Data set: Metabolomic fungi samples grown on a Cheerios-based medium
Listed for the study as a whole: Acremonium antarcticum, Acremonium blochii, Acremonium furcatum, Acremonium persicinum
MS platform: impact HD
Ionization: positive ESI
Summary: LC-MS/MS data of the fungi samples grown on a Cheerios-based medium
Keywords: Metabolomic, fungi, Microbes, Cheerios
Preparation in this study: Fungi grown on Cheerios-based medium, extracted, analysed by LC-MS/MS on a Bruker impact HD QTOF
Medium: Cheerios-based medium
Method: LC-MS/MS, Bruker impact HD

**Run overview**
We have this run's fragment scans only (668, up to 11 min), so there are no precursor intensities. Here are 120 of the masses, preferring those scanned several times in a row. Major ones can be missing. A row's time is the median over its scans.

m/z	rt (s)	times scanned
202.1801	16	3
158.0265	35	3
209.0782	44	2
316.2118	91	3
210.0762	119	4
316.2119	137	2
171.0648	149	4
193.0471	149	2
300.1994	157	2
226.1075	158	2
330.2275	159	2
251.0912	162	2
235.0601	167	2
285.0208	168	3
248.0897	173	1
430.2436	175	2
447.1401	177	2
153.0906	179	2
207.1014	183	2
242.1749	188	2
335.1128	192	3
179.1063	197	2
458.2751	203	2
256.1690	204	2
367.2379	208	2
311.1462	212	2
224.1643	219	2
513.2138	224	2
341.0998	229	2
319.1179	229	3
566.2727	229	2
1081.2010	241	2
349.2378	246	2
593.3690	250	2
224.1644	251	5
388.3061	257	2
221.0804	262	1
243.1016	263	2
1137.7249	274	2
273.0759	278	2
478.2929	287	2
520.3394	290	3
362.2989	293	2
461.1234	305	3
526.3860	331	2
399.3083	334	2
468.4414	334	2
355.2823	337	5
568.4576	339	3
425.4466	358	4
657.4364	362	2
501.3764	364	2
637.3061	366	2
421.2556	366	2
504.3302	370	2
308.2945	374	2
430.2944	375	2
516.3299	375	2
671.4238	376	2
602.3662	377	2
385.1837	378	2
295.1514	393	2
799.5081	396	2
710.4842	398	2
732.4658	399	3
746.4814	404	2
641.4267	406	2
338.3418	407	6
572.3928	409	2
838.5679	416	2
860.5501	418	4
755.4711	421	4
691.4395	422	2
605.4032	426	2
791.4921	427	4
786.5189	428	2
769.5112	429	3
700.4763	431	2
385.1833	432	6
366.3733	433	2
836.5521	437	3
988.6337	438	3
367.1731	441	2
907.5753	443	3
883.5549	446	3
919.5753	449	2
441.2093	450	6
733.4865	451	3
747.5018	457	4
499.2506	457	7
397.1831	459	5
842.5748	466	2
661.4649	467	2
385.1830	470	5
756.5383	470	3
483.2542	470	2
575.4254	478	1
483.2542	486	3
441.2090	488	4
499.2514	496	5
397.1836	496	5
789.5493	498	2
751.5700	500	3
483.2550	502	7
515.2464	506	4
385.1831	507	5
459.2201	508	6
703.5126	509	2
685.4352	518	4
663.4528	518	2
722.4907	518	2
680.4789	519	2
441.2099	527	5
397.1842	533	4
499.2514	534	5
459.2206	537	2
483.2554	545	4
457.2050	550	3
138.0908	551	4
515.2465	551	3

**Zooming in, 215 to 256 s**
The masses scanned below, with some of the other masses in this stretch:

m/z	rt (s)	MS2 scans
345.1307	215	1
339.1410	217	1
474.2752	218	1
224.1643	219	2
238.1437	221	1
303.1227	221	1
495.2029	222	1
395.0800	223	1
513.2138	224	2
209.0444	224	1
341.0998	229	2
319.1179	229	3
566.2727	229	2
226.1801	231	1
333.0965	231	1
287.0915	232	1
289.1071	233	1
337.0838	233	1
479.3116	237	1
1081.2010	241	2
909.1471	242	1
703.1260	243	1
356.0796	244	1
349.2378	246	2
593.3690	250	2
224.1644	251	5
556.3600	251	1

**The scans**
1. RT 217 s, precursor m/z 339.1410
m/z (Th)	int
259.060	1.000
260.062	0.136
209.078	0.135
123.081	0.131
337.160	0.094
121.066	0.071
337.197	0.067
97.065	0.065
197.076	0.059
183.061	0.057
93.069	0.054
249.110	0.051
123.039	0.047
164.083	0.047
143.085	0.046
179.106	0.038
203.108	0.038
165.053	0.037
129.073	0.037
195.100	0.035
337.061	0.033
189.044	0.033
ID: Best ion formula, uncertain: C15H24NaO7+. This spectrum alone may not be enough to confirm it.

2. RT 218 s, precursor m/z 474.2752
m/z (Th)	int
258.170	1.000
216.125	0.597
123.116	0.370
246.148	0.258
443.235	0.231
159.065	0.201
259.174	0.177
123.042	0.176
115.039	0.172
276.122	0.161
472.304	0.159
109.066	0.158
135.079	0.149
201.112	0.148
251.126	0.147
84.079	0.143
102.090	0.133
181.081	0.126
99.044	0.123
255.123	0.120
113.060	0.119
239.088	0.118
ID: Fragments with one fitting formula: 159.065 C7H11O4+, 123.116 C9H15+, 115.039 C5H7O3+, 99.044 C5H7O2+.

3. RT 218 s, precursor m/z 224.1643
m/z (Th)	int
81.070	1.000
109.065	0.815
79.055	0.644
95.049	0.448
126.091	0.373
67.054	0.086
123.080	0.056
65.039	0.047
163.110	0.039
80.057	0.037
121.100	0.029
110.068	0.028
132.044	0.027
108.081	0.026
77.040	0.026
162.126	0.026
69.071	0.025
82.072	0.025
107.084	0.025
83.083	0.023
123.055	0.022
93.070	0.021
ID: Likely formula C13H21NO2 ([M+H]+, ion C13H22NO2+).
Fragment ions: 65.039 = C5H5+ | 67.054 = C5H7+ | 79.055 = C6H7+ | 81.070 = C6H9+ | 95.049 = C6H7O+ | 109.065 = C7H9O+ | 126.091 = C7H12NO+ loss of C6H10O

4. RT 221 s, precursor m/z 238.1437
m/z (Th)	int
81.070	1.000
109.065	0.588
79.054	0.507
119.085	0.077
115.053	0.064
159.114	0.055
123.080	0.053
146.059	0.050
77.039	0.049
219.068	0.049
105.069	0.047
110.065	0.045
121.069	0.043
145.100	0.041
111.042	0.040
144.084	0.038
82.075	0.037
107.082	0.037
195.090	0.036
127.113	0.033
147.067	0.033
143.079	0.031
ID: Composition C13H20NO3+; not identified further.
Fragment ions: 77.039 = C6H5+ | 79.054 = C6H7+ | 81.070 = C6H9+ | 105.069 = C8H9+ | 109.065 = C7H9O+ | 115.053 = C9H7+ | 119.085 = C9H11+ | 145.100 = C11H13+ loss of C2H7NO3

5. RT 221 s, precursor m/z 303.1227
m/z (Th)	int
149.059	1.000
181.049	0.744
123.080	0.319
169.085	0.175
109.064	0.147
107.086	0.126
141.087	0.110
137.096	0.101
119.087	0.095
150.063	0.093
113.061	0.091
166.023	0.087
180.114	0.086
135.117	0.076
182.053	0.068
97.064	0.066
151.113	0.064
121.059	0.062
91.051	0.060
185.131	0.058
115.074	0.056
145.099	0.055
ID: Likely formula C17H18O5 ([M+H]+, ion C17H19O5+).
Fragment ions: 97.064 = C6H9O+ | 107.086 = C8H11+ | 135.117 = C10H15+ | 137.096 = C9H13O+ | 149.059 = C9H9O2+ | 169.085 = C9H13O3+ | 181.049 = C9H9O4+

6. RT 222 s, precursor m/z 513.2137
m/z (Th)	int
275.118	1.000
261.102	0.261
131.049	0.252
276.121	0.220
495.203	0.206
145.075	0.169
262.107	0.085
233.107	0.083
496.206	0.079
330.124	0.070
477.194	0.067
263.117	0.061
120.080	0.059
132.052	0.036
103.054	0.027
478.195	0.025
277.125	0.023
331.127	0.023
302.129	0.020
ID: Likely formula C29H28N4O5 ([M+H]+, ion C29H29N4O5+). Class: Carboxylic acids and derivatives.
Fragment ions: 120.080 = C8H10N+ | 131.049 = C9H7O+ | 145.075 = C9H9N2+ | 233.107 = C16H13N2+ | 261.102 = C17H13N2O+ | 263.117 = C17H15N2O+ | 275.118 = C18H15N2O+ | 495.203 = C29H27N4O4+ loss of H2O

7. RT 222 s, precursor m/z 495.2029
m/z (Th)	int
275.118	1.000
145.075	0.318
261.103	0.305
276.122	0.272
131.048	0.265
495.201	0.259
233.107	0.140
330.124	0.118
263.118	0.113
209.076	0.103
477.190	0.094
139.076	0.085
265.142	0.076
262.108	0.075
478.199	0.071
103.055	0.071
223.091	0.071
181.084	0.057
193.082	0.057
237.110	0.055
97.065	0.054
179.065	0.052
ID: Elutes with scan 6, and together they fit one molecule, C29H28N4O5, as [M+H]+ there and [M+H-H2O]+ here. So this ion is probably C29H27N4O4+.
Fragment ions: 97.065 = C6H9O+ | 103.055 = C8H7+ | 131.048 = C9H7O+ | 145.075 = C9H9N2+ | 233.107 = C16H13N2+ | 275.118 = C18H15N2O+ | 330.124 = C20H16N3O2+ | 477.190 = C29H25N4O3+ loss of H2O | 495.201 = C29H27N4O4+ (precursor)

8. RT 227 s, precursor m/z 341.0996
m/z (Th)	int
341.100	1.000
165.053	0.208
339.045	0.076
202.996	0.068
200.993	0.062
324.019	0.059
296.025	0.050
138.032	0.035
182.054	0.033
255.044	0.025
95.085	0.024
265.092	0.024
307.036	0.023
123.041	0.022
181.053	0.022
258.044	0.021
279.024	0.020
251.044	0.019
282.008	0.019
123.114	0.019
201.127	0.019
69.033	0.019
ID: Best ion formula, uncertain: C17H18NaO6+.

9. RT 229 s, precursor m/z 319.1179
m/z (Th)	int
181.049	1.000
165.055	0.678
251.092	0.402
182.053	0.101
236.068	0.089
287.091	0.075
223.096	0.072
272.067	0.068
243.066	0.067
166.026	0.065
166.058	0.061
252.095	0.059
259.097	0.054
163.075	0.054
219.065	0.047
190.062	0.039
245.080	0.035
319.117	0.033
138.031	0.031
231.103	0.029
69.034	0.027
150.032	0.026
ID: Neutral formula C17H18O6 ([M+H]+); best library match Dechlorogriseofulvin, SMILES COC1=CC(=O)CC(C)C12Oc1cc(OC)cc(OC)c1C2=O. (Organoheterocyclic compounds > Benzofurans).
Fragment ions: 163.075 = C10H11O2+ | 165.055 = C9H9O3+ | 181.049 = C9H9O4+ | 219.065 = C12H11O4+ | 223.096 = C12H15O4+ loss of C5H4O2 | 243.066 = C14H11O4+ loss of C3H8O2 | 245.080 = C14H13O4+ loss of C3H6O2 | 251.092 = C13H15O5+ loss of C4H4O | 259.097 = C15H15O4+ loss of C2H4O2 | 287.091 = C16H15O5+ loss of CH4O | 319.117 = C17H19O6+ (precursor)

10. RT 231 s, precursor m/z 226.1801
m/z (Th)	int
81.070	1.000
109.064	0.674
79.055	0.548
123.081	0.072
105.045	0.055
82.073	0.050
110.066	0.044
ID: Composition C13H24NO2+; not identified further.
Fragment ions: 79.055 = C6H7+ | 81.070 = C6H9+ | 109.064 = C7H9O+

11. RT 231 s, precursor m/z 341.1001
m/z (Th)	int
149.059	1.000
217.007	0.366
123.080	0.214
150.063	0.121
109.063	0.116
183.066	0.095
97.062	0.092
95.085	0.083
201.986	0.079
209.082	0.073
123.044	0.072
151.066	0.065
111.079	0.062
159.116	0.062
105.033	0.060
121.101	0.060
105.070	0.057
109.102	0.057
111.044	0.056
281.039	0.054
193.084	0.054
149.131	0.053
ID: Comes out with scan 9, and together they fit one molecule, C17H18O6, as [M+H]+ there and [M+Na]+ here. Tentatively Dechlorogriseofulvin, COC1=CC(=O)CC(C)C12Oc1cc(OC)cc(OC)c1C2=O (C17H18O6, [M+Na]+). Class: Benzofurans. Another ion of the same compound would help confirm this.
Fragment ions: 95.085 = C7H11+ | 97.062 = C4H10NaO+ | 105.033 = C7H5O+ | 105.070 = C8H9+ | 109.063 = C5H10NaO+ | 111.044 = C6H7O2+ | 111.079 = C5H12NaO+ | 121.101 = C9H13+ | 149.059 = C9H9O2+ | 159.116 = C12H15+ | 183.066 = C9H11O4+ | 193.084 = C9H14NaO3+

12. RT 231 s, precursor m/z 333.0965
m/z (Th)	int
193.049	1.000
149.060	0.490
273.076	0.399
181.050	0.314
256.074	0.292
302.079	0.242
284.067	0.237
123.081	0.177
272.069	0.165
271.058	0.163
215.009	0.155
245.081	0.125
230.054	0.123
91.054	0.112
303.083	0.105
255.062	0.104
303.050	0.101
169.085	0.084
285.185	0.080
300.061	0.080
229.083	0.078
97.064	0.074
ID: Composition C17H17O7+; not identified further.
Fragment ions: 91.054 = C7H7+ | 97.064 = C6H9O+ | 149.060 = C9H9O2+ | 169.085 = C9H13O3+ | 181.050 = C9H9O4+ | 193.049 = C10H9O4+ | 245.081 = C14H13O4+ loss of C3H4O3 | 273.076 = C15H13O5+ loss of C2H4O2 | 284.067 = C16H12O5+• | 302.079 = C16H14O6+• | 303.050 = C15H11O7+ loss of C2H6

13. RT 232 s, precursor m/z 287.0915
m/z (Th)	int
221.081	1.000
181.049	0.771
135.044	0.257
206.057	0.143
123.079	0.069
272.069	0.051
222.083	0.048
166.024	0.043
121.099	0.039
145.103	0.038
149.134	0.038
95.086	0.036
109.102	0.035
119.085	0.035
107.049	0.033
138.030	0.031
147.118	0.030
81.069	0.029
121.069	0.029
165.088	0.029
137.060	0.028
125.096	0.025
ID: Best ion formula, uncertain: C16H15O5+.
Fragment ions: 135.044 = C8H7O2+ | 181.049 = C9H9O4+ | 206.057 = C11H10O4+• | 221.081 = C12H13O4+ loss of C4H2O

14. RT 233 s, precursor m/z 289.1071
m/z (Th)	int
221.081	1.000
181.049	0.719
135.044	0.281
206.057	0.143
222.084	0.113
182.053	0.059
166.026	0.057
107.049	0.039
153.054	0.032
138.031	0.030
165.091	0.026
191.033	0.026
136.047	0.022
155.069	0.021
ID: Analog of Dechlorogriseofulvin (COC1=CC(=O)CC(C)C12Oc1cc(OC)cc(OC)c1C2=O); mass difference -30.0106, -CH2O. Formula C16H16O5, [M+H]+. Treat the relationship as a lead only.
Fragment ions: 107.049 = C7H7O+ | 135.044 = C8H7O2+ | 181.049 = C9H9O4+ | 191.033 = C10H7O4+ loss of C6H10O | 206.057 = C11H10O4+• | 221.081 = C12H13O4+ loss of C4H4O

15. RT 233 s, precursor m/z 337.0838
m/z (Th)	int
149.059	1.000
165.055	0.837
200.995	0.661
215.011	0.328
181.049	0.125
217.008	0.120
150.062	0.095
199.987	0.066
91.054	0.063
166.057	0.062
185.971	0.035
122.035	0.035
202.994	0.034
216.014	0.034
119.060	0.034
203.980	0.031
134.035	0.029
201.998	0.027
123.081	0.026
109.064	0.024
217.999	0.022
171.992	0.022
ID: Likely formula C17H17ClO5 ([M+H]+, ion C17H18ClO5+).
Fragment ions: 91.054 = C7H7+ | 149.059 = C9H9O2+ | 165.055 = C9H9O3+ | 181.049 = C9H9O4+ | 200.995 = C8H6ClO4+ | 215.011 = C9H8ClO4+

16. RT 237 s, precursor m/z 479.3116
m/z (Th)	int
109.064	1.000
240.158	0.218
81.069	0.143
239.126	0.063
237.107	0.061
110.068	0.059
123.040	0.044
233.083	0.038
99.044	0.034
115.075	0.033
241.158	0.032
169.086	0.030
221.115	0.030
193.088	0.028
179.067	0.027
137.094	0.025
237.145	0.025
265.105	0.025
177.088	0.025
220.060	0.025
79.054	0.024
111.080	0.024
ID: Best ion formula, uncertain: C26H43N2O6+.
Fragment ions: 81.069 = C6H9+ | 109.064 = C7H9O+ | 237.107 = C8H17N2O6+ | 239.126 = C13H19O4+ | 240.158 = C13H22NO3+

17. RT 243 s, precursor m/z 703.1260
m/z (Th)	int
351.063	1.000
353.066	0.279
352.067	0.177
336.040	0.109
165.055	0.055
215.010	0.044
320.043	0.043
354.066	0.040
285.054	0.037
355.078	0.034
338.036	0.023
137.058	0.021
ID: Tentative formulas, best first: C22H33N4O18P2+ 0.72. The first would be C22H32N4O18P2 as [M+H]+. Under C22H33N4O18P2+: peaks explained: 215.010 C8H8O5P+, 165.055 C9H9O3+.

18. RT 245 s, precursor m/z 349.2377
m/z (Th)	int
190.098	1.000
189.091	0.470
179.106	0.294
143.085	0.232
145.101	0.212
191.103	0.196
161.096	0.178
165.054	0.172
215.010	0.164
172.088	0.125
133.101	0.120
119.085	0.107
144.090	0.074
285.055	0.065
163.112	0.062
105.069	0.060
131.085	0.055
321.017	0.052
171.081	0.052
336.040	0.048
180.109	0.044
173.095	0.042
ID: Composition C21H33O4+; not identified further.
Fragment ions: 105.069 = C8H9+ | 119.085 = C9H11+ | 131.085 = C10H11+ | 133.101 = C10H13+ | 143.085 = C11H11+ | 145.101 = C11H13+ | 161.096 = C11H13O+ | 163.112 = C11H15O+ | 165.054 = C9H9O3+ | 172.088 = C12H12O+• | 179.106 = C11H15O2+ | 189.091 = C12H13O2+ | 190.098 = C12H14O2+•

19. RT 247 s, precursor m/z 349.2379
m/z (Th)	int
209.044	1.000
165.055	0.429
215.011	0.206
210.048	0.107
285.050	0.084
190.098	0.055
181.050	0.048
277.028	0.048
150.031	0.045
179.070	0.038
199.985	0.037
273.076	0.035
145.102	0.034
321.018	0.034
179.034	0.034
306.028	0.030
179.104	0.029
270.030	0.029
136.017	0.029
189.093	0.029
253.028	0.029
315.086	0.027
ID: Composition C21H33O4+; not identified further. A better scan would help confirm this. Some main peaks are unassigned, so the spectrum may be mixed.

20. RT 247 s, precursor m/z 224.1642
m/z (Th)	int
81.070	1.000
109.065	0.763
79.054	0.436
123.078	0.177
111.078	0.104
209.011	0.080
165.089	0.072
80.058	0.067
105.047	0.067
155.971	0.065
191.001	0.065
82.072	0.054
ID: Best ion formula, uncertain: C13H22NO2+. This spectrum alone may not be enough to confirm it.
Fragment ions: 79.054 = C6H7+ | 81.070 = C6H9+ | 109.065 = C7H9O+

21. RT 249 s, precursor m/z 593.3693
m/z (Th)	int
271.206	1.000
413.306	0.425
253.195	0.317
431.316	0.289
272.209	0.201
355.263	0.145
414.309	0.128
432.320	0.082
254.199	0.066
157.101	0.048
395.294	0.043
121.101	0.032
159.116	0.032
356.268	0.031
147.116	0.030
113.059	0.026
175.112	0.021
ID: [M+H]+ of C33H52O9; a weak lead is CC1C2C(CC3C4CC=C5CC(O)CCC5(C)C4CCC32C)OC12CCC(C)(COC1OC(CO)C(O)C(O)C1O)O2 or something close to it. Class: Steroids and steroid derivatives.
Fragment ions: 157.101 = C12H13+ | 253.195 = C19H25+ | 271.206 = C19H27O+ | 355.263 = C24H35O2+ | 395.294 = C27H39O2+ | 413.306 = C27H41O3+ | 431.316 = C27H43O4+

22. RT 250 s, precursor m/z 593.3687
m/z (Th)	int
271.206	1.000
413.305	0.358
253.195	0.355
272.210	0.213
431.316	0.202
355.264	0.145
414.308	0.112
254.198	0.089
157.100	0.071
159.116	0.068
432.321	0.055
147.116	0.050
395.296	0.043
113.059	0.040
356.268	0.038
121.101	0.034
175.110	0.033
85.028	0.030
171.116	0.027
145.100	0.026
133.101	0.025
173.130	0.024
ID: [M+H]+ of C33H52O9; a weak lead is CC1C2C(CC3C4CC=C5CC(O)CCC5(C)C4CCC32C)OC12CCC(C)(COC1OC(CO)C(O)C(O)C1O)O2 or something close to it. Class: Steroids and steroid derivatives.
Fragment ions: 147.116 = C11H15+ | 159.116 = C12H15+ | 253.195 = C19H25+ | 271.206 = C19H27O+ | 413.305 = C27H41O3+ | 431.316 = C27H43O4+

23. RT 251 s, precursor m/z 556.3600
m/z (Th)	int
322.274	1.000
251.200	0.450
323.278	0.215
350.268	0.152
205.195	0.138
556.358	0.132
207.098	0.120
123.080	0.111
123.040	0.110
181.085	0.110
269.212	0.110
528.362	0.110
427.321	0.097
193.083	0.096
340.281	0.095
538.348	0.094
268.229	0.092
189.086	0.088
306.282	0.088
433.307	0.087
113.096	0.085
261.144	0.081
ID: Fragments with one fitting formula: 113.096 C7H13O+.

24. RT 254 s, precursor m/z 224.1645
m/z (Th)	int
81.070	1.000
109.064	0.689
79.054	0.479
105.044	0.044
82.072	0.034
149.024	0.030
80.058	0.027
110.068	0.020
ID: Composition C13H22NO2+; not identified further.
Fragment ions: 79.054 = C6H7+ | 81.070 = C6H9+ | 109.064 = C7H9O+

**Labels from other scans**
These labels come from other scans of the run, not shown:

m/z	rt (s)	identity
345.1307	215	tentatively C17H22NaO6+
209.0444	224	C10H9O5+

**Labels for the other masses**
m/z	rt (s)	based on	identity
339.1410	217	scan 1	tentatively C15H24NaO7+
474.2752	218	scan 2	unknown
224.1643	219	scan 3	probably C13H21NO2 [M+H]+
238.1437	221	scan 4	C13H20NO3+
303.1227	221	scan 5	probably C17H18O5 [M+H]+
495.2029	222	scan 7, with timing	probably [M+H-H2O]+ of the molecule that gives 513.2138 (C29H28N4O5)
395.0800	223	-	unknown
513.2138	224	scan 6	probably C29H28N4O5 [M+H]+
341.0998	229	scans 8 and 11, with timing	probably [M+Na]+ of the molecule that gives 319.1179 (putatively Dechlorogriseofulvin)
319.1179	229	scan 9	putatively Dechlorogriseofulvin, C17H18O6 [M+H]+
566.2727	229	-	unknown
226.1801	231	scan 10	C13H24NO2+
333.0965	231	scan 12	C17H17O7+
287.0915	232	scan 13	tentatively C16H15O5+
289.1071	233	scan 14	probably C16H16O5 [M+H]+
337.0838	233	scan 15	probably C17H17ClO5 [M+H]+
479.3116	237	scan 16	tentatively C26H43N2O6+
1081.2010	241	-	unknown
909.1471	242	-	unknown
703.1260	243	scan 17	unknown
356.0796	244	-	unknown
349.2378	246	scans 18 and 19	C21H33O4+
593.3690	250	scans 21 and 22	tentatively CC1C2C(CC3C4CC=C5CC(O)CCC5(C)C4CCC32C)OC12CCC(C)(COC1OC(CO)C(O)C(O)C1O)O2 or an isomer, C33H52O9 [M+H]+
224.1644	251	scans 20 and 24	tentatively C13H22NO2+
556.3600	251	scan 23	unknown

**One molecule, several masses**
- At 224 s, 2 masses probably come from one molecule, C29H28N4O5: 513.2138 [M+H]+ and 495.2029 [M+H-H2O]+.
- At 229 s, 2 masses probably come from one molecule, putatively Dechlorogriseofulvin (C17H18O6): 319.1179 [M+H]+ and 341.0998 [M+Na]+.